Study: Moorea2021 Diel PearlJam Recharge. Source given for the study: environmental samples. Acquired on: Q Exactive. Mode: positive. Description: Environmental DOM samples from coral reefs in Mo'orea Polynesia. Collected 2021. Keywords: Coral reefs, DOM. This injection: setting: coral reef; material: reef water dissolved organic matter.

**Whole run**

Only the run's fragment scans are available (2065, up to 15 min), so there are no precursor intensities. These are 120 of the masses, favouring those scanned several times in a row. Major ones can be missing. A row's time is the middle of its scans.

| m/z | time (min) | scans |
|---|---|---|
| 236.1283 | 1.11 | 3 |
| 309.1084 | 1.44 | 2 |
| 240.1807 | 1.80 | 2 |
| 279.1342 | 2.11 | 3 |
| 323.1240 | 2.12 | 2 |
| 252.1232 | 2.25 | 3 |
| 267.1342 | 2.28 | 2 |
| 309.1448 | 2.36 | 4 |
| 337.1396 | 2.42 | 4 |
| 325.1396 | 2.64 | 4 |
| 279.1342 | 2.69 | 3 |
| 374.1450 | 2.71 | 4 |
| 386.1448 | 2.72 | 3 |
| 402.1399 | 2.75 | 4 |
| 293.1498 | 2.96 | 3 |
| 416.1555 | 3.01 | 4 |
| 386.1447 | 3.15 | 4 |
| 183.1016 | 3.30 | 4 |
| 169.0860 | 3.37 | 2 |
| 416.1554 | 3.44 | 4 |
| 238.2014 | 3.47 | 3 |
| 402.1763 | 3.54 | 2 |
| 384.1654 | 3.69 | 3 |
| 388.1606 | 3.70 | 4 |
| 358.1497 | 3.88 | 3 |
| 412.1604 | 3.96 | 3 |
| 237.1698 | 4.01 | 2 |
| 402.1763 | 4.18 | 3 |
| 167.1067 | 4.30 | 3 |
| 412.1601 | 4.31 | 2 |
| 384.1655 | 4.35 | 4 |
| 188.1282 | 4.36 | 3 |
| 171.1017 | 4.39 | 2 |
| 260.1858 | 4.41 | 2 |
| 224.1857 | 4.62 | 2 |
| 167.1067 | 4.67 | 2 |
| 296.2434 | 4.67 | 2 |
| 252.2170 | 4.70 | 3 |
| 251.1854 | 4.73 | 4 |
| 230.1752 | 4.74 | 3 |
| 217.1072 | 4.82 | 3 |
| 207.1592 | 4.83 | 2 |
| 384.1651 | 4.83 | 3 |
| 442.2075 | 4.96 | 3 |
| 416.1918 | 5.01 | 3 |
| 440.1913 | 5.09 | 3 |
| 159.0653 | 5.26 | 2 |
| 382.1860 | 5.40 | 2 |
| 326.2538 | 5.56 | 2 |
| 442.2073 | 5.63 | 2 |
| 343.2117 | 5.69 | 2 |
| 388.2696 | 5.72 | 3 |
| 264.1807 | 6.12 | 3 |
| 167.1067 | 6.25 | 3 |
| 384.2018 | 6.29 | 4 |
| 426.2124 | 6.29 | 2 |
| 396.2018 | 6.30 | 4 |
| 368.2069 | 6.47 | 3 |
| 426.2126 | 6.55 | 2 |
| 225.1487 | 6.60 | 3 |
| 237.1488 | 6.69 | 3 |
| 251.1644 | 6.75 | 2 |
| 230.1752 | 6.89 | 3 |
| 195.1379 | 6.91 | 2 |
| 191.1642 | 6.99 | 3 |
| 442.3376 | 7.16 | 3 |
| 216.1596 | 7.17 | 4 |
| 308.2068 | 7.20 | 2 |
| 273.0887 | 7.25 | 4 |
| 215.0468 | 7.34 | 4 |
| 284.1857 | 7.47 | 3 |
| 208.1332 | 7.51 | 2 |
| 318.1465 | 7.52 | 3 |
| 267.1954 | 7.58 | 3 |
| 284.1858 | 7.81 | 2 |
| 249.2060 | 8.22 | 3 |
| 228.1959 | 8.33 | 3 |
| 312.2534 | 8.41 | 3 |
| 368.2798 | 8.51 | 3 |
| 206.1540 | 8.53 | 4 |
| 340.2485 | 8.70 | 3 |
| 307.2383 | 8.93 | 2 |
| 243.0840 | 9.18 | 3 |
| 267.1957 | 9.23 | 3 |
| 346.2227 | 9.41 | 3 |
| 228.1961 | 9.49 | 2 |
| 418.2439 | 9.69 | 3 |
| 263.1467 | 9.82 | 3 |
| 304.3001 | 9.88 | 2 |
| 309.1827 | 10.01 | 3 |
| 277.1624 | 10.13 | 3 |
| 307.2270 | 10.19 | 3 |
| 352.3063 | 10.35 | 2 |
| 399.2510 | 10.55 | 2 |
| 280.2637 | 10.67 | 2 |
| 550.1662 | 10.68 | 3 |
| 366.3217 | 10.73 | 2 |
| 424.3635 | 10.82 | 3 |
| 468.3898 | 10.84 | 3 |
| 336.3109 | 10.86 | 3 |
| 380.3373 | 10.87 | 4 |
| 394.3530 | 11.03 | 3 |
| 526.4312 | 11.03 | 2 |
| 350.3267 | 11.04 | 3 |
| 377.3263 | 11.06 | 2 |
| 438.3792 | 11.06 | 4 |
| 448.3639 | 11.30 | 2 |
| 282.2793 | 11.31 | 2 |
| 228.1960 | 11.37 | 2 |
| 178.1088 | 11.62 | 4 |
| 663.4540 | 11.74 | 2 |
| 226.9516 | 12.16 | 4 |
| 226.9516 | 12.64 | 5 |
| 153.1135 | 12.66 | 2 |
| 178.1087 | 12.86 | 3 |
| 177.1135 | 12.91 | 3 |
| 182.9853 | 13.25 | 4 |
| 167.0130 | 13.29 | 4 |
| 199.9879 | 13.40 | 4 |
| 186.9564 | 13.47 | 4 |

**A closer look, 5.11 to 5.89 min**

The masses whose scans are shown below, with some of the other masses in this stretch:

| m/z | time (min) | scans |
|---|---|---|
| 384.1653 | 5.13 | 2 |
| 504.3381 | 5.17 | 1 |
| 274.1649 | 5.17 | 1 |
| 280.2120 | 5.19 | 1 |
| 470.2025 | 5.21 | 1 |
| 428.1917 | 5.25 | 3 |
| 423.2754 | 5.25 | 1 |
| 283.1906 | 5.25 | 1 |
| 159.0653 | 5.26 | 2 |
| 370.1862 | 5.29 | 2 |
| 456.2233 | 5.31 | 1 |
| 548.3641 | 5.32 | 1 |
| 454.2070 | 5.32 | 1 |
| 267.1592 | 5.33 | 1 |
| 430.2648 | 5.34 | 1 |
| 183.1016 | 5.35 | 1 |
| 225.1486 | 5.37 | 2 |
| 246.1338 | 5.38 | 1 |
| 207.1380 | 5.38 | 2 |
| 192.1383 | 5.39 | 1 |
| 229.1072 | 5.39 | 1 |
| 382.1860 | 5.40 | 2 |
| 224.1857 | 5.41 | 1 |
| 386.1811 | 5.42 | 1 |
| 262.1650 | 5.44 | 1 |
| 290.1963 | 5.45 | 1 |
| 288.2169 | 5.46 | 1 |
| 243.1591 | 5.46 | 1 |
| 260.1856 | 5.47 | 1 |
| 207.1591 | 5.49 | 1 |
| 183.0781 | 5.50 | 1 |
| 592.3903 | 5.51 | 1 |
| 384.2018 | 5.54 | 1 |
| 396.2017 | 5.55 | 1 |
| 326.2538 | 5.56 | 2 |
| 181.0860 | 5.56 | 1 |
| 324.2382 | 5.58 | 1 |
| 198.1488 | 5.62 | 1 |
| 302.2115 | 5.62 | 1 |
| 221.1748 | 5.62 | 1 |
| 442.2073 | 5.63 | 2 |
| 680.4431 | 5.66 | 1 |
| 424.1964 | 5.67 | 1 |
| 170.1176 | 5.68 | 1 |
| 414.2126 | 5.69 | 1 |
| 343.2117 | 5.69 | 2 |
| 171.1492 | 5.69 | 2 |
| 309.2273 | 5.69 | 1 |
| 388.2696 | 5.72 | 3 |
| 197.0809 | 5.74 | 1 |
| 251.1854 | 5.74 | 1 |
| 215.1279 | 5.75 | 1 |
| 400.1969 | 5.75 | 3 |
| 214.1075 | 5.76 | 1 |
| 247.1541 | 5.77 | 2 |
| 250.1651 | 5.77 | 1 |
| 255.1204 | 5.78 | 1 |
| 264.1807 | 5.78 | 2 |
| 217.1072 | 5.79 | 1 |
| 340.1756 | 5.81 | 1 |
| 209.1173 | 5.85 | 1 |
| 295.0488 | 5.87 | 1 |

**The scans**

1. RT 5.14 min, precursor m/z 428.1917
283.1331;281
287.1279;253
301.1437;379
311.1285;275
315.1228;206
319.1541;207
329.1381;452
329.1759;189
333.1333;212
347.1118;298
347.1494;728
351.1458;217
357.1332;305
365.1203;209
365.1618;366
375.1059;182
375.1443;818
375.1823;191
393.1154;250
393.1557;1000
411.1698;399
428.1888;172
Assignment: C20H30NO9+; most likely C20H26O9 as [M+NH4]+. No structure assigned. Confidence 0.98.
Peak formulas, by exact mass: 283.1331 = C18H19O3+; 287.1279 = C17H19O4+; 301.1437 = C18H21O4+; 311.1285 = C19H19O4+; 315.1228 = C18H19O5+; 319.1541 = C18H23O5+ (loss of C2H7NO4); 329.1381 = C19H21O5+; 333.1333 = C18H21O6+; 347.1494 = C19H23O6+; 357.1332 = C20H21O6+; 375.1443 = C20H23O7+ (loss of 2 H2O + NH3); 393.1557 = C20H25O8+ (loss of H2O + NH3); 428.1888 = C20H30NO9+ precursor

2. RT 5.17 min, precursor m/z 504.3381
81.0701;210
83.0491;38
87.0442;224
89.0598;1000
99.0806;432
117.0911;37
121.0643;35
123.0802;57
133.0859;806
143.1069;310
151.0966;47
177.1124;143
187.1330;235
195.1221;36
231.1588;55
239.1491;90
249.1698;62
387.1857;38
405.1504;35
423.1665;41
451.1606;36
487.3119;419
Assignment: C22H50NO11+; most likely C22H46O11 as [M+NH4]+. No structure assigned. Confidence 0.97. Class: Organooxygen compounds.
Peak formulas, by exact mass: 81.0701 = C6H9+; 87.0442 = C4H7O2+; 89.0598 = C4H9O2+; 99.0806 = C6H11O+; 123.0802 = C8H11O+; 133.0859 = C6H13O3+; 143.1069 = C8H15O2+; 151.0966 = C6H15O4+; 177.1124 = C8H17O4+; 187.1330 = C10H19O3+; 231.1588 = C12H23O4+; 239.1491 = C10H23O6+; 249.1698 = C12H25O5+; 487.3119 = C22H47O11+ (loss of NH3)

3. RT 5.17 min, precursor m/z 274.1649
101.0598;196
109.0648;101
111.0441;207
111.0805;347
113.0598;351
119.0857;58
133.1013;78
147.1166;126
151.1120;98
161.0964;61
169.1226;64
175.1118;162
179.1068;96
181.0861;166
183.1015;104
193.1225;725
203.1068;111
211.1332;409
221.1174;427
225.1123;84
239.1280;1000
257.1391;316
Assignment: Composition C13H24NO5+; not identified further. Confidence 1.00.
Peak formulas, by exact mass: 101.0598 = C5H9O2+ (loss of C8H15NO3); 109.0648 = C7H9O+ (loss of C6H15NO4); 111.0441 = C6H7O2+ (loss of C7H17NO3); 111.0805 = C7H11O+ (loss of C6H13NO4); 113.0598 = C6H9O2+ (loss of C7H15NO3); 119.0857 = C9H11+; 133.1013 = C10H13+; 147.1166 = C11H15+; 151.1120 = C10H15O+ (loss of C3H9NO4); 161.0964 = C11H13O+; 169.1226 = C10H17O2+ (loss of C3H7NO3); 175.1118 = C12H15O+; 179.1068 = C11H15O2+; 181.0861 = C10H13O3+; 183.1015 = C10H15O3+ (loss of C3H9NO2); 193.1225 = C12H17O2+; 203.1068 = C13H15O2+; 211.1332 = C12H19O3+ (loss of CH5NO2); 221.1174 = C13H17O3+ (loss of 2 H2O + NH3); 225.1123 = C12H17O4+; 239.1280 = C13H19O4+ (loss of H2O + NH3); 257.1391 = C13H21O5+ (loss of NH3)

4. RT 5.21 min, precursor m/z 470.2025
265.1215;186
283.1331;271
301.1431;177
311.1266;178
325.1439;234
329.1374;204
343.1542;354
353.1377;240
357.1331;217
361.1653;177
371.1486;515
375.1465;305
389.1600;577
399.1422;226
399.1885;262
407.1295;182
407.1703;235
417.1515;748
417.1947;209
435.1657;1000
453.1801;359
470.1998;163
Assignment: Composition C22H32NO10+; not identified further. Confidence 0.99.
Peak formulas, by exact mass: 301.1431 = C18H21O4+ (loss of C4H11NO6); 325.1439 = C20H21O4+; 343.1542 = C20H23O5+; 353.1377 = C21H21O5+; 357.1331 = C20H21O6+; 361.1653 = C20H25O6+ (loss of C2H7NO4); 371.1486 = C21H23O6+; 389.1600 = C21H25O7+; 399.1885 = C19H29NO8+•; 407.1703 = C21H27O8+ (loss of CH5NO2); 435.1657 = C22H27O9+ (loss of H2O + NH3); 470.1998 = C22H32NO10+ precursor

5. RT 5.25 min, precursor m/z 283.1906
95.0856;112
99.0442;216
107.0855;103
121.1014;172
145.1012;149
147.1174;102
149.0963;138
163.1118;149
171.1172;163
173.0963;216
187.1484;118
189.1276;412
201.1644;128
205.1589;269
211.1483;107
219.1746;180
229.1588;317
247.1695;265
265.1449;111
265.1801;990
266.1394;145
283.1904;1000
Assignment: C16H27O4+; most likely C16H26O4 as [M+H]+. No structure assigned. Confidence 0.98.
Peak formulas, by exact mass: 95.0856 = C7H11+ (loss of C9H16O4); 99.0442 = C5H7O2+ (loss of C11H20O2); 107.0855 = C8H11+ (loss of C8H16O4); 121.1014 = C9H13+ (loss of C7H14O4); 145.1012 = C11H13+; 147.1174 = C11H15+ (loss of C5H12O4); 149.0963 = C10H13O+ (loss of C6H14O3); 163.1118 = C11H15O+ (loss of C5H12O3); 171.1172 = C13H15+; 187.1484 = C14H19+; 189.1276 = C13H17O+; 201.1644 = C15H21+; 205.1589 = C14H21O+ (loss of C2H6O3); 211.1483 = C16H19+; 219.1746 = C15H23O+ (loss of CH2O2 + H2O); 229.1588 = C16H21O+ (loss of 3 H2O); 247.1695 = C16H23O2+ (loss of 2 H2O); 265.1801 = C16H25O3+ (loss of H2O); 283.1904 = C16H27O4+ precursor

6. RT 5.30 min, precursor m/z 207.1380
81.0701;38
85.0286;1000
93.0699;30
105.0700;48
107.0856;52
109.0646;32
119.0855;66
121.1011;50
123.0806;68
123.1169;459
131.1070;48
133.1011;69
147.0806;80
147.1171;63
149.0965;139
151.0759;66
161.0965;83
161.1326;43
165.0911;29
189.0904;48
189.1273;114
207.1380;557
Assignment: Composition C13H19O2+; not identified further. Confidence 0.99.
Peak formulas, by exact mass: 85.0286 = C4H5O2+ (loss of C9H14); 105.0700 = C8H9+ (loss of C5H10O2); 107.0856 = C8H11+ (loss of C5H8O2); 119.0855 = C9H11+ (loss of C4H8O2); 121.1011 = C9H13+ (loss of C4H6O2); 123.0806 = C8H11O+ (loss of C5H8O); 123.1169 = C9H15+ (loss of C4H4O2); 131.1070 = C7H15O2+ (loss of C6H4); 133.1011 = C10H13+ (loss of C3H6O2); 147.0806 = C10H11O+ (loss of C3H8O); 147.1171 = C11H15+ (loss of C2H4O2); 149.0965 = C10H13O+ (loss of C3H6O); 151.0759 = C9H11O2+ (loss of C4H8); 161.0965 = C11H13O+ (loss of C2H6O); 161.1326 = C12H17+ (loss of CH2O2); 189.1273 = C13H17O+ (loss of H2O); 207.1380 = C13H19O2+ precursor

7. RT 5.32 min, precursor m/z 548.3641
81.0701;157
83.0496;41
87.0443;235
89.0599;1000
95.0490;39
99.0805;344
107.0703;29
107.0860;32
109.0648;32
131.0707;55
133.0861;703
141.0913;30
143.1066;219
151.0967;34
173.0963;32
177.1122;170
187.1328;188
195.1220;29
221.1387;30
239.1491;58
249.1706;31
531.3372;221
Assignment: C24H54NO12+; most likely C24H50O12 as [M+NH4]+. No structure assigned. Confidence 0.99. Class: Organooxygen compounds.
Peak formulas, by exact mass: 81.0701 = C6H9+; 83.0496 = C5H7O+; 87.0443 = C4H7O2+; 89.0599 = C4H9O2+; 99.0805 = C6H11O+; 131.0707 = C6H11O3+; 133.0861 = C6H13O3+; 143.1066 = C8H15O2+; 177.1122 = C8H17O4+; 187.1328 = C10H19O3+; 239.1491 = C10H23O6+; 531.3372 = C24H51O12+ (loss of NH3)

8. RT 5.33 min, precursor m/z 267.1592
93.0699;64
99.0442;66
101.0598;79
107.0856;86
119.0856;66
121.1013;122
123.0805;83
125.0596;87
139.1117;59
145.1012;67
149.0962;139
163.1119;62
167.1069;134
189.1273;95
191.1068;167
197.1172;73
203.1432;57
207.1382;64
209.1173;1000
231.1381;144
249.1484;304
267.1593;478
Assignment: Composition C15H23O4+; not identified further. Confidence 1.00.
Peak formulas, by exact mass: 93.0699 = C7H9+ (loss of C8H14O4); 99.0442 = C5H7O2+ (loss of C10H16O2); 101.0598 = C5H9O2+ (loss of C10H14O2); 107.0856 = C8H11+ (loss of C7H12O4); 119.0856 = C9H11+ (loss of C6H12O4); 121.1013 = C9H13+ (loss of C6H10O4); 123.0805 = C8H11O+ (loss of C7H12O3); 125.0596 = C7H9O2+ (loss of C8H14O2); 139.1117 = C9H15O+ (loss of C6H8O3); 145.1012 = C11H13+ (loss of C4H10O4); 149.0962 = C10H13O+ (loss of C5H10O3); 163.1119 = C11H15O+ (loss of C4H8O3); 167.1069 = C10H15O2+ (loss of C5H8O2); 189.1273 = C13H17O+ (loss of C2H6O3); 191.1068 = C12H15O2+ (loss of C3H8O2); 197.1172 = C11H17O3+ (loss of C4H6O); 203.1432 = C14H19O+ (loss of CH2O2 + H2O); 207.1382 = C13H19O2+ (loss of C2H4O2); 209.1173 = C12H17O3+ (loss of C3H6O); 231.1381 = C15H19O2+ (loss of 2 H2O); 249.1484 = C15H21O3+ (loss of H2O); 267.1593 = C15H23O4+ precursor

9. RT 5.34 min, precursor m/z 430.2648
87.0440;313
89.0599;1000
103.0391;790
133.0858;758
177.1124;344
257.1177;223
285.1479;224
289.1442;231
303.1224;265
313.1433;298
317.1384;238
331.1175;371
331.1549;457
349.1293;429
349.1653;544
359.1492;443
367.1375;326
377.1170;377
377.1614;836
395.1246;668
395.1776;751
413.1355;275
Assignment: By mass alone: 133.0858 C6H13O3+, 103.0391 C4H7O3+, 89.0599 C4H9O2+, 87.0440 C4H7O2+. No formula scored well. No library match.

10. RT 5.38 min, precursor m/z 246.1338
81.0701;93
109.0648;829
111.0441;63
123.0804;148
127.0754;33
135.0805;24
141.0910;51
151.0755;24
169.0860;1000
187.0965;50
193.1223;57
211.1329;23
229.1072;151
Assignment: C11H20NO5+; most likely C11H16O5 as [M+NH4]+. No structure assigned. Confidence 0.99.
Peak formulas, by exact mass: 81.0701 = C6H9+ (loss of C5H11NO5); 109.0648 = C7H9O+ (loss of C4H11NO4); 111.0441 = C6H7O2+ (loss of C5H13NO3); 123.0804 = C8H11O+ (loss of C3H9NO4); 141.0910 = C8H13O2+ (loss of C3H7NO3); 169.0860 = C9H13O3+ (loss of C2H7NO2); 187.0965 = C9H15O4+ (loss of C2H5NO); 229.1072 = C11H17O5+ (loss of NH3)

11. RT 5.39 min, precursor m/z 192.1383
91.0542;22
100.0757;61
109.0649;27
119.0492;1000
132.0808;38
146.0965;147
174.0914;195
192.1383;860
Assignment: C12H17NO, seen as [M+H]+; assigned to DEET, CCN(CC)C(=O)c1cccc(C)c1. Confidence 0.92. Class: Benzene and substituted derivatives.
Peak formulas, by exact mass: 100.0757 = C5H10NO+ (loss of C7H8); 119.0492 = C8H7O+ (loss of C4H11N); 146.0965 = C10H12N+ (loss of C2H6O); 192.1383 = C12H18NO+ precursor
Ranked candidates for C12H17NO [M+H]+: DEET, CCN(CC)C(=O)c1cccc(C)c1 (0.92); none of these (0.08)

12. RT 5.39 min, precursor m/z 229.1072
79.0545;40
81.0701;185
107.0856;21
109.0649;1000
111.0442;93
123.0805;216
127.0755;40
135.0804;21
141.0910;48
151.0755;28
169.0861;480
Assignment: Appears at about the same time as scan 10, and together they fit one molecule, C11H16O5, as [M+NH4]+ there and [M+H]+ here. That would make the ion C11H17O5+.
Peak formulas, by exact mass: 81.0701 = C6H9+ (loss of C5H8O5); 109.0649 = C7H9O+ (loss of C4H8O4); 111.0442 = C6H7O2+ (loss of C5H10O3); 123.0805 = C8H11O+ (loss of C3H6O4); 141.0910 = C8H13O2+ (loss of C3H4O3); 169.0861 = C9H13O3+ (loss of C2H4O2)

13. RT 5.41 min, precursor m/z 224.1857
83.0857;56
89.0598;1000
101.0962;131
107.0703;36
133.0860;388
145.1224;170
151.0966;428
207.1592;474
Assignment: C10H22O4, seen as [M+NH4]+; assigned to Triethylene glycol monobutyl ether, CCCCOCCOCCOCCO. Confidence 0.96. Class: Organooxygen compounds.
Peak formulas, by exact mass: 83.0857 = C6H11+; 89.0598 = C4H9O2+; 101.0962 = C6H13O+; 145.1224 = C8H17O2+; 151.0966 = C6H15O4+ (loss of C4H11N); 207.1592 = C10H23O4+ (loss of NH3)
Ranked candidates for C10H22O4 [M+NH4]+: Triethylene glycol monobutyl ether, CCCCOCCOCCOCCO (0.96); none of these (0.04)

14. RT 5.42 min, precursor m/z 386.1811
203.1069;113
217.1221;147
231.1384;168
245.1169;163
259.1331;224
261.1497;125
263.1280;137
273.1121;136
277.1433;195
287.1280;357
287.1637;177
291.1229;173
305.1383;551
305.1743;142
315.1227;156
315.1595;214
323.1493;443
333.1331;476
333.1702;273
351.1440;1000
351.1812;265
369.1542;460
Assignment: C18H28NO8+; most likely C18H24O8 as [M+NH4]+. No structure assigned. Confidence 0.99.
Peak formulas, by exact mass: 203.1069 = C13H15O2+ (loss of C5H13NO6); 217.1221 = C14H17O2+ (loss of C4H11NO6); 231.1384 = C15H19O2+ (loss of C3H9NO6); 245.1169 = C15H17O3+; 259.1331 = C16H19O3+; 261.1497 = C16H21O3+ (loss of C2H7NO5); 263.1280 = C15H19O4+ (loss of C3H9NO4); 273.1121 = C16H17O4+; 277.1433 = C16H21O4+ (loss of C2H7NO4); 287.1280 = C17H19O4+; 291.1229 = C16H19O5+; 305.1383 = C17H21O5+; 315.1227 = C18H19O5+; 323.1493 = C17H23O6+ (loss of CH5NO2); 333.1331 = C18H21O6+ (loss of 2 H2O + NH3); 351.1440 = C18H23O7+ (loss of H2O + NH3); 369.1542 = C18H25O8+ (loss of NH3)

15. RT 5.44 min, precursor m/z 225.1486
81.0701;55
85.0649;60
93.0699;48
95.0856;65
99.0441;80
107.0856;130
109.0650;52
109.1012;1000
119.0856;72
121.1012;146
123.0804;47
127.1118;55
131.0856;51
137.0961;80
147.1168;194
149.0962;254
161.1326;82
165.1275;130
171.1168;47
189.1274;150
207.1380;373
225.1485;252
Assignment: Composition C13H21O3+; not identified further. Confidence 1.00.
Peak formulas, by exact mass: 81.0701 = C6H9+ (loss of C7H12O3); 85.0649 = C5H9O+ (loss of C8H12O2); 93.0699 = C7H9+ (loss of C6H12O3); 95.0856 = C7H11+ (loss of C6H10O3); 99.0441 = C5H7O2+ (loss of C8H14O); 107.0856 = C8H11+ (loss of C5H10O3); 109.0650 = C7H9O+ (loss of C6H12O2); 109.1012 = C8H13+ (loss of C5H8O3); 119.0856 = C9H11+ (loss of C4H10O3); 121.1012 = C9H13+ (loss of C4H8O3); 123.0804 = C8H11O+ (loss of C5H10O2); 127.1118 = C8H15O+ (loss of C5H6O2); 131.0856 = C10H11+; 137.0961 = C9H13O+ (loss of C4H8O2); 147.1168 = C11H15+ (loss of C2H6O3); 149.0962 = C10H13O+ (loss of C3H8O2); 161.1326 = C12H17+ (loss of CH2O2 + H2O); 165.1275 = C11H17O+ (loss of C2H4O2); 171.1168 = C13H15+ (loss of 3 H2O); 189.1274 = C13H17O+ (loss of 2 H2O); 207.1380 = C13H19O2+ (loss of H2O); 225.1485 = C13H21O3+ precursor

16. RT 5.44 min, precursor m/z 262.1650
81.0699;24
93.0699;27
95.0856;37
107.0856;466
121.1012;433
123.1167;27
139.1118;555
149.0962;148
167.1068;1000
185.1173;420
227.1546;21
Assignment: Composition C12H24NO5+; not identified further. Confidence 1.00.
Peak formulas, by exact mass: 107.0856 = C8H11+; 121.1012 = C9H13+; 139.1118 = C9H15O+ (loss of C3H9NO4); 149.0962 = C10H13O+; 167.1068 = C10H15O2+; 185.1173 = C10H17O3+ (loss of C2H7NO2)

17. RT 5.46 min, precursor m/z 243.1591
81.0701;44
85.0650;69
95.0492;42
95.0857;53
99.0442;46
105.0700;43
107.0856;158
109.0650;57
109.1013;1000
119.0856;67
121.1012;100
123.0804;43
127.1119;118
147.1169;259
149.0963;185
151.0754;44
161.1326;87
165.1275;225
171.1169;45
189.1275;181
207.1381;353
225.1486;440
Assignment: C13H23O4+; most likely C13H22O4 as [M+H]+. No structure assigned. Confidence 0.95.
Peak formulas, by exact mass: 81.0701 = C6H9+ (loss of C7H14O4); 85.0650 = C5H9O+ (loss of C8H14O3); 95.0492 = C6H7O+ (loss of C7H16O3); 95.0857 = C7H11+ (loss of C6H12O4); 99.0442 = C5H7O2+ (loss of C8H16O2); 105.0700 = C8H9+; 107.0856 = C8H11+ (loss of C5H12O4); 109.0650 = C7H9O+ (loss of C6H14O3); 109.1013 = C8H13+ (loss of C5H10O4); 119.0856 = C9H11+; 121.1012 = C9H13+ (loss of C4H10O4); 123.0804 = C8H11O+ (loss of C5H12O3); 127.1119 = C8H15O+ (loss of C5H8O3); 147.1169 = C11H15+; 149.0963 = C10H13O+; 161.1326 = C12H17+; 165.1275 = C11H17O+ (loss of C2H6O3); 171.1169 = C13H15+; 189.1275 = C13H17O+ (loss of 3 H2O); 207.1381 = C13H19O2+ (loss of 2 H2O); 225.1486 = C13H21O3+ (loss of H2O)

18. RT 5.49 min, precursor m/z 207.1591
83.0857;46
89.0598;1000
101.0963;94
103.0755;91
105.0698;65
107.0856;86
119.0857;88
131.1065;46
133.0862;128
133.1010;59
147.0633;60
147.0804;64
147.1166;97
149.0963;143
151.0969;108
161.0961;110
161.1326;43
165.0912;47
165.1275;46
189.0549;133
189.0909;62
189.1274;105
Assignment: Appears at about the same time as scan 13, and together they fit one molecule, C10H22O4, as [M+NH4]+ there and [M+H]+ here. Likely Triethylene glycol monobutyl ether, CCCCOCCOCCOCCO or a close isomer (C10H22O4, [M+H]+). Confidence 0.73. Class: Organooxygen compounds.
Peak formulas, by exact mass: 83.0857 = C6H11+; 89.0598 = C4H9O2+ (loss of C6H14O2); 101.0963 = C6H13O+ (loss of C4H10O3); 103.0755 = C5H11O2+ (loss of C5H12O2); 105.0698 = C8H9+; 107.0856 = C8H11+; 119.0857 = C9H11+; 131.1065 = C7H15O2+ (loss of C3H8O2); 133.0862 = C6H13O3+ (loss of C4H10O); 151.0969 = C6H15O4+ (loss of C4H8)
Ranked candidates for C10H22O4 [M+H]+: Triethylene glycol monobutyl ether, CCCCOCCOCCOCCO (0.27); none of these (0.73)

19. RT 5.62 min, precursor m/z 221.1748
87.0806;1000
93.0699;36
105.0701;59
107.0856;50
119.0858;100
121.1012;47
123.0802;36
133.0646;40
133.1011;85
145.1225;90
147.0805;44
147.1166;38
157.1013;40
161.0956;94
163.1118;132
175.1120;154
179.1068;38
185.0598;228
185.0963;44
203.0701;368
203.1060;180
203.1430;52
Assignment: C11H25O4+; most likely C11H24O4 as [M+H]+. No structure assigned.

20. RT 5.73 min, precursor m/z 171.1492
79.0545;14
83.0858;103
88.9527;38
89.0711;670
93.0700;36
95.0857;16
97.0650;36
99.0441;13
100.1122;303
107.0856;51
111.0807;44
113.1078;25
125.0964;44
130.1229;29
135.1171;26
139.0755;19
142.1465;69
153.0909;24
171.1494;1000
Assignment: C9H19N2O+; most likely C9H18N2O as [M+H]+. No structure assigned. Confidence 0.96.
Peak formulas, by exact mass: 83.0858 = C6H11+ (loss of C3H8N2O); 89.0711 = C3H9N2O+ (loss of C6H10); 93.0700 = C7H9+; 97.0650 = C6H9O+ (loss of C3H10N2); 100.1122 = C6H14N+ (loss of C3H5NO); 107.0856 = C8H11+; 111.0807 = C7H11O+ (loss of C2H8N2); 125.0964 = C8H13O+ (loss of CH6N2); 130.1229 = C7H16NO+ (loss of C2H3N); 171.1494 = C9H19N2O+ precursor

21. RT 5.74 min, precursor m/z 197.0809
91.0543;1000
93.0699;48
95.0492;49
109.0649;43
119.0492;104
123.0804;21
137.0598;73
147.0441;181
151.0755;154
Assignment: C10H13O4+; most likely C10H12O4 as [M+H]+. No structure assigned. Confidence 0.81.
Peak formulas, by exact mass: 91.0543 = C7H7+ (loss of C3H6O4); 93.0699 = C7H9+ (loss of C3H4O4); 95.0492 = C6H7O+ (loss of C4H6O3); 109.0649 = C7H9O+ (loss of C3H4O3); 119.0492 = C8H7O+ (loss of C2H6O3); 137.0598 = C8H9O2+ (loss of C2H4O2); 147.0441 = C9H7O2+; 151.0755 = C9H11O2+ (loss of CH2O2)

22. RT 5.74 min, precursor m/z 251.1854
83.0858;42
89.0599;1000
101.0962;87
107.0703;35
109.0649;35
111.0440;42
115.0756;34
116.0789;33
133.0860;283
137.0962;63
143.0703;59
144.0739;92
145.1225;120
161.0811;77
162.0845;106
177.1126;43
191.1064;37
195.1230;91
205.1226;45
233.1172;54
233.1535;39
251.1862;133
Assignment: [M+H]+ of C12H26O5. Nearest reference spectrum Tetraethyleneglycol monobutyl ether, CCCCOCCOCCOCCOCCO; the fit is partial, so an isomer is as likely.
Peak formulas, by exact mass: 83.0858 = C6H11+; 89.0599 = C4H9O2+ (loss of C8H18O3); 101.0962 = C6H13O+ (loss of C6H14O4); 107.0703 = C4H11O3+ (loss of C8H16O2); 133.0860 = C6H13O3+ (loss of C6H14O2); 145.1225 = C8H17O2+ (loss of C4H10O3); 177.1126 = C8H17O4+ (loss of C4H10O); 195.1230 = C8H19O5+ (loss of C4H8); 251.1862 = C12H27O5+ precursor

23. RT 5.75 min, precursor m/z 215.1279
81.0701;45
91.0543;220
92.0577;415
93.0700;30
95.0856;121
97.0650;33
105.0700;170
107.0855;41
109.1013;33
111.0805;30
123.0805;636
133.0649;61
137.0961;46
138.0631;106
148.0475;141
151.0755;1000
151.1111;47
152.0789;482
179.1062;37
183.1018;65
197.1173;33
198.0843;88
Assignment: C11H19O4+; most likely C11H18O4 as [M+H]+. No structure assigned. Confidence 0.99.
Peak formulas, by exact mass: 81.0701 = C6H9+ (loss of C5H10O4); 91.0543 = C7H7+; 95.0856 = C7H11+ (loss of C4H8O4); 105.0700 = C8H9+; 107.0855 = C8H11+ (loss of C3H8O4); 123.0805 = C8H11O+ (loss of C3H8O3); 133.0649 = C9H9O+; 137.0961 = C9H13O+ (loss of C2H6O3); 151.0755 = C9H11O2+; 151.1111 = C10H15O+ (loss of CH2O2 + H2O); 183.1018 = C10H15O3+ (loss of CH4O)

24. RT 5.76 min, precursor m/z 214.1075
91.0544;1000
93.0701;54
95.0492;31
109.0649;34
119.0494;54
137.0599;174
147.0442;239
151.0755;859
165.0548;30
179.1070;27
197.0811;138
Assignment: Appears at about the same time as scan 21, and the two masses fit one molecule, C10H12O4, as [M+H]+ there and [M+NH4]+ here. That would make the ion C10H16NO4+.
Peak formulas, by exact mass: 91.0544 = C7H7+ (loss of C3H9NO4); 93.0701 = C7H9+ (loss of C3H7NO4); 119.0494 = C8H7O+; 137.0599 = C8H9O2+ (loss of C2H7NO2); 147.0442 = C9H7O2+; 151.0755 = C9H11O2+ (loss of CH5NO2); 197.0811 = C10H13O4+ (loss of NH3)

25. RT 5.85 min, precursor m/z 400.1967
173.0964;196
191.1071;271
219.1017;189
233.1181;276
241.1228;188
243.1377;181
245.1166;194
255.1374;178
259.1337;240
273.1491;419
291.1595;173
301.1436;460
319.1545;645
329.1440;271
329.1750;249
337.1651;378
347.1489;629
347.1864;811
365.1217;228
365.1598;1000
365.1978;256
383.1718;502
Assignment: C19H30NO8+; most likely C19H26O8 as [M+NH4]+. No structure assigned. Confidence 0.94.
Peak formulas, by exact mass: 173.0964 = C12H13O+; 191.1071 = C12H15O2+; 219.1017 = C13H15O3+ (loss of C6H15NO5); 233.1181 = C14H17O3+ (loss of C5H13NO5); 241.1228 = C16H17O2+; 243.1377 = C16H19O2+; 255.1374 = C17H19O2+; 259.1337 = C16H19O3+; 273.1491 = C17H21O3+; 291.1595 = C17H23O4+ (loss of C2H7NO4); 301.1436 = C18H21O4+; 319.1545 = C18H23O5+; 337.1651 = C18H25O6+ (loss of CH5NO2); 347.1489 = C19H23O6+ (loss of 2 H2O + NH3); 365.1598 = C19H25O7+ (loss of H2O + NH3)

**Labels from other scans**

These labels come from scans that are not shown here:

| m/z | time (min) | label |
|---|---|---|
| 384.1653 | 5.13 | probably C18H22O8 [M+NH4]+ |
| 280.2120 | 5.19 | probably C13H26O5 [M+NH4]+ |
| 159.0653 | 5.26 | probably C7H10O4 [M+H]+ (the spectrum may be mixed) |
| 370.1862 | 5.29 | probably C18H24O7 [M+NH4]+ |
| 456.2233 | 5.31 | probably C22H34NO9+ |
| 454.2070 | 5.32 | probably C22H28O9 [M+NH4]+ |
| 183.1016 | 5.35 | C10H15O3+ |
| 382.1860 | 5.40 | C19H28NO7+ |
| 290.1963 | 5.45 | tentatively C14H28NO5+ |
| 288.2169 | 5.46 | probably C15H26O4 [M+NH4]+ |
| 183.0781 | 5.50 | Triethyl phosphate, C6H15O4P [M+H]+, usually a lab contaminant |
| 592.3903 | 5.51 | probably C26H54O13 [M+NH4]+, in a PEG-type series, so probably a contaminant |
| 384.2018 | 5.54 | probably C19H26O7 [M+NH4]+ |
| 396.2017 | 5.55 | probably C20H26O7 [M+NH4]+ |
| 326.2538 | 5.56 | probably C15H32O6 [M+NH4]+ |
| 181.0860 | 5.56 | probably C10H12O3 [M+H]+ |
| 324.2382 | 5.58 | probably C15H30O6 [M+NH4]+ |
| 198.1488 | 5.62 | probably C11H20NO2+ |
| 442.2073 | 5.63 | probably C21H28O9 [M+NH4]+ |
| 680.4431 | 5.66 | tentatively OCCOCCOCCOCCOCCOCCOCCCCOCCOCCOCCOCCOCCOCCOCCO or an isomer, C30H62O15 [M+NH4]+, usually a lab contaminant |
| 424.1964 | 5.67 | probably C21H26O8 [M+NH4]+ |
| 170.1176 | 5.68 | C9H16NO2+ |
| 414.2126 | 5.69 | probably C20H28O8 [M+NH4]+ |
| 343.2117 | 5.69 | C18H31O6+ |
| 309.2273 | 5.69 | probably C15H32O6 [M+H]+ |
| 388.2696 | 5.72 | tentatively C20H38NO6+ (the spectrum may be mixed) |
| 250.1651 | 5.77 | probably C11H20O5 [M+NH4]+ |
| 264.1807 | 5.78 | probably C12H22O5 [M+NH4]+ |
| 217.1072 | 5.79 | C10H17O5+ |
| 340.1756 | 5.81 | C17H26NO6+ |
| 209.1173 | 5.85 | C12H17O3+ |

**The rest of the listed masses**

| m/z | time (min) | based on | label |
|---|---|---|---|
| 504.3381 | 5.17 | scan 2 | probably C22H46O11 [M+NH4]+, in a PEG-type series, so probably a contaminant |
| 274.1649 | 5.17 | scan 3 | C13H24NO5+ |
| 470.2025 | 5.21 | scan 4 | C22H32NO10+ |
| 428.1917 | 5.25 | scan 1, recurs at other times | probably C20H26O9 [M+NH4]+ (perhaps background, or a peak's tail) |
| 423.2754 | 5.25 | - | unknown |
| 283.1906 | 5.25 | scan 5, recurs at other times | probably C16H26O4 [M+H]+ (perhaps background, or a peak's tail) |
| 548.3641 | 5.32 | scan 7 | probably C24H50O12 [M+NH4]+, in a PEG-type series, so probably a contaminant |
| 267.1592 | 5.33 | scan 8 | C15H23O4+ |
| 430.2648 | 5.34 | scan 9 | unknown |
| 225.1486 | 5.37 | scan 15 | C13H21O3+ |
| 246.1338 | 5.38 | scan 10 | probably C11H16O5 [M+NH4]+ |
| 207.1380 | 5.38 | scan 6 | C13H19O2+ |
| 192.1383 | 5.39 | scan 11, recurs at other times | DEET, C12H17NO [M+H]+ (perhaps background, or a peak's tail) |
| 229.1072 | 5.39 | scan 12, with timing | probably [M+H]+ of the molecule that gives 246.1338 (C11H16O5) |
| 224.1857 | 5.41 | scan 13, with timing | probably [M+NH4]+ of the molecule that gives 207.1591 (likely Triethylene glycol monobutyl ether or an isomer), usually a lab contaminant |
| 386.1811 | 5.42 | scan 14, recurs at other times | probably C18H24O8 [M+NH4]+ (perhaps background, or a peak's tail) |
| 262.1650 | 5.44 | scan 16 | C12H24NO5+ |
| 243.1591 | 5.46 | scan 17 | probably C13H22O4 [M+H]+ |
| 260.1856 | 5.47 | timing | probably [M+NH4]+ of the molecule that gives 243.1591 (C13H22O4) |
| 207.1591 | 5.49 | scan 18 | likely Triethylene glycol monobutyl ether or an isomer, C10H22O4 [M+H]+, usually a lab contaminant |
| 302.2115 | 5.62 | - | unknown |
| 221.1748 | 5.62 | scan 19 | probably C11H24O4 [M+H]+ |
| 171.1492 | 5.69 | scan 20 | probably C9H18N2O [M+H]+ |
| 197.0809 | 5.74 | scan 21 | probably C10H12O4 [M+H]+ |
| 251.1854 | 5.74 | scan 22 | tentatively Tetraethyleneglycol monobutyl ether or an isomer, C12H26O5 [M+H]+, usually a lab contaminant |
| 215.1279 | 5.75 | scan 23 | probably C11H18O4 [M+H]+ |
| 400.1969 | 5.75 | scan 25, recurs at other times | probably C19H26O8 [M+NH4]+ (perhaps background, or a peak's tail) |
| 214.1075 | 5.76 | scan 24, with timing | probably [M+NH4]+ of the molecule that gives 197.0809 (C10H12O4) |
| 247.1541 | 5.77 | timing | probably [M+H]+ of the molecule that gives 264.1807 (C12H22O5) |
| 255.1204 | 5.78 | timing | probably [M+Na]+ of the molecule that gives 250.1651 (C11H20O5) |
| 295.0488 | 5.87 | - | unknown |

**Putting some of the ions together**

- At 5.38 min, 2 masses probably come from one molecule, C11H16O5: 246.1338 [M+NH4]+ and 229.1072 [M+H]+.
- At 5.46 min, 2 masses probably come from one molecule, C13H22O4: 243.1591 [M+H]+ and 260.1856 [M+NH4]+.
- At 5.49 min, 2 masses probably come from one molecule, likely Triethylene glycol monobutyl ether or an isomer (C10H22O4), usually a lab contaminant: 207.1591 [M+H]+ and 224.1857 [M+NH4]+.
- At 5.74 min, 2 masses probably come from one molecule, C10H12O4: 197.0809 [M+H]+ and 214.1075 [M+NH4]+.
- At 5.77 min, 2 masses probably come from one molecule, C11H20O5: 250.1651 [M+NH4]+ and 255.1204 [M+Na]+.
- At 5.78 min, 2 masses probably come from one molecule, C12H22O5: 264.1807 [M+NH4]+ and 247.1541 [M+H]+.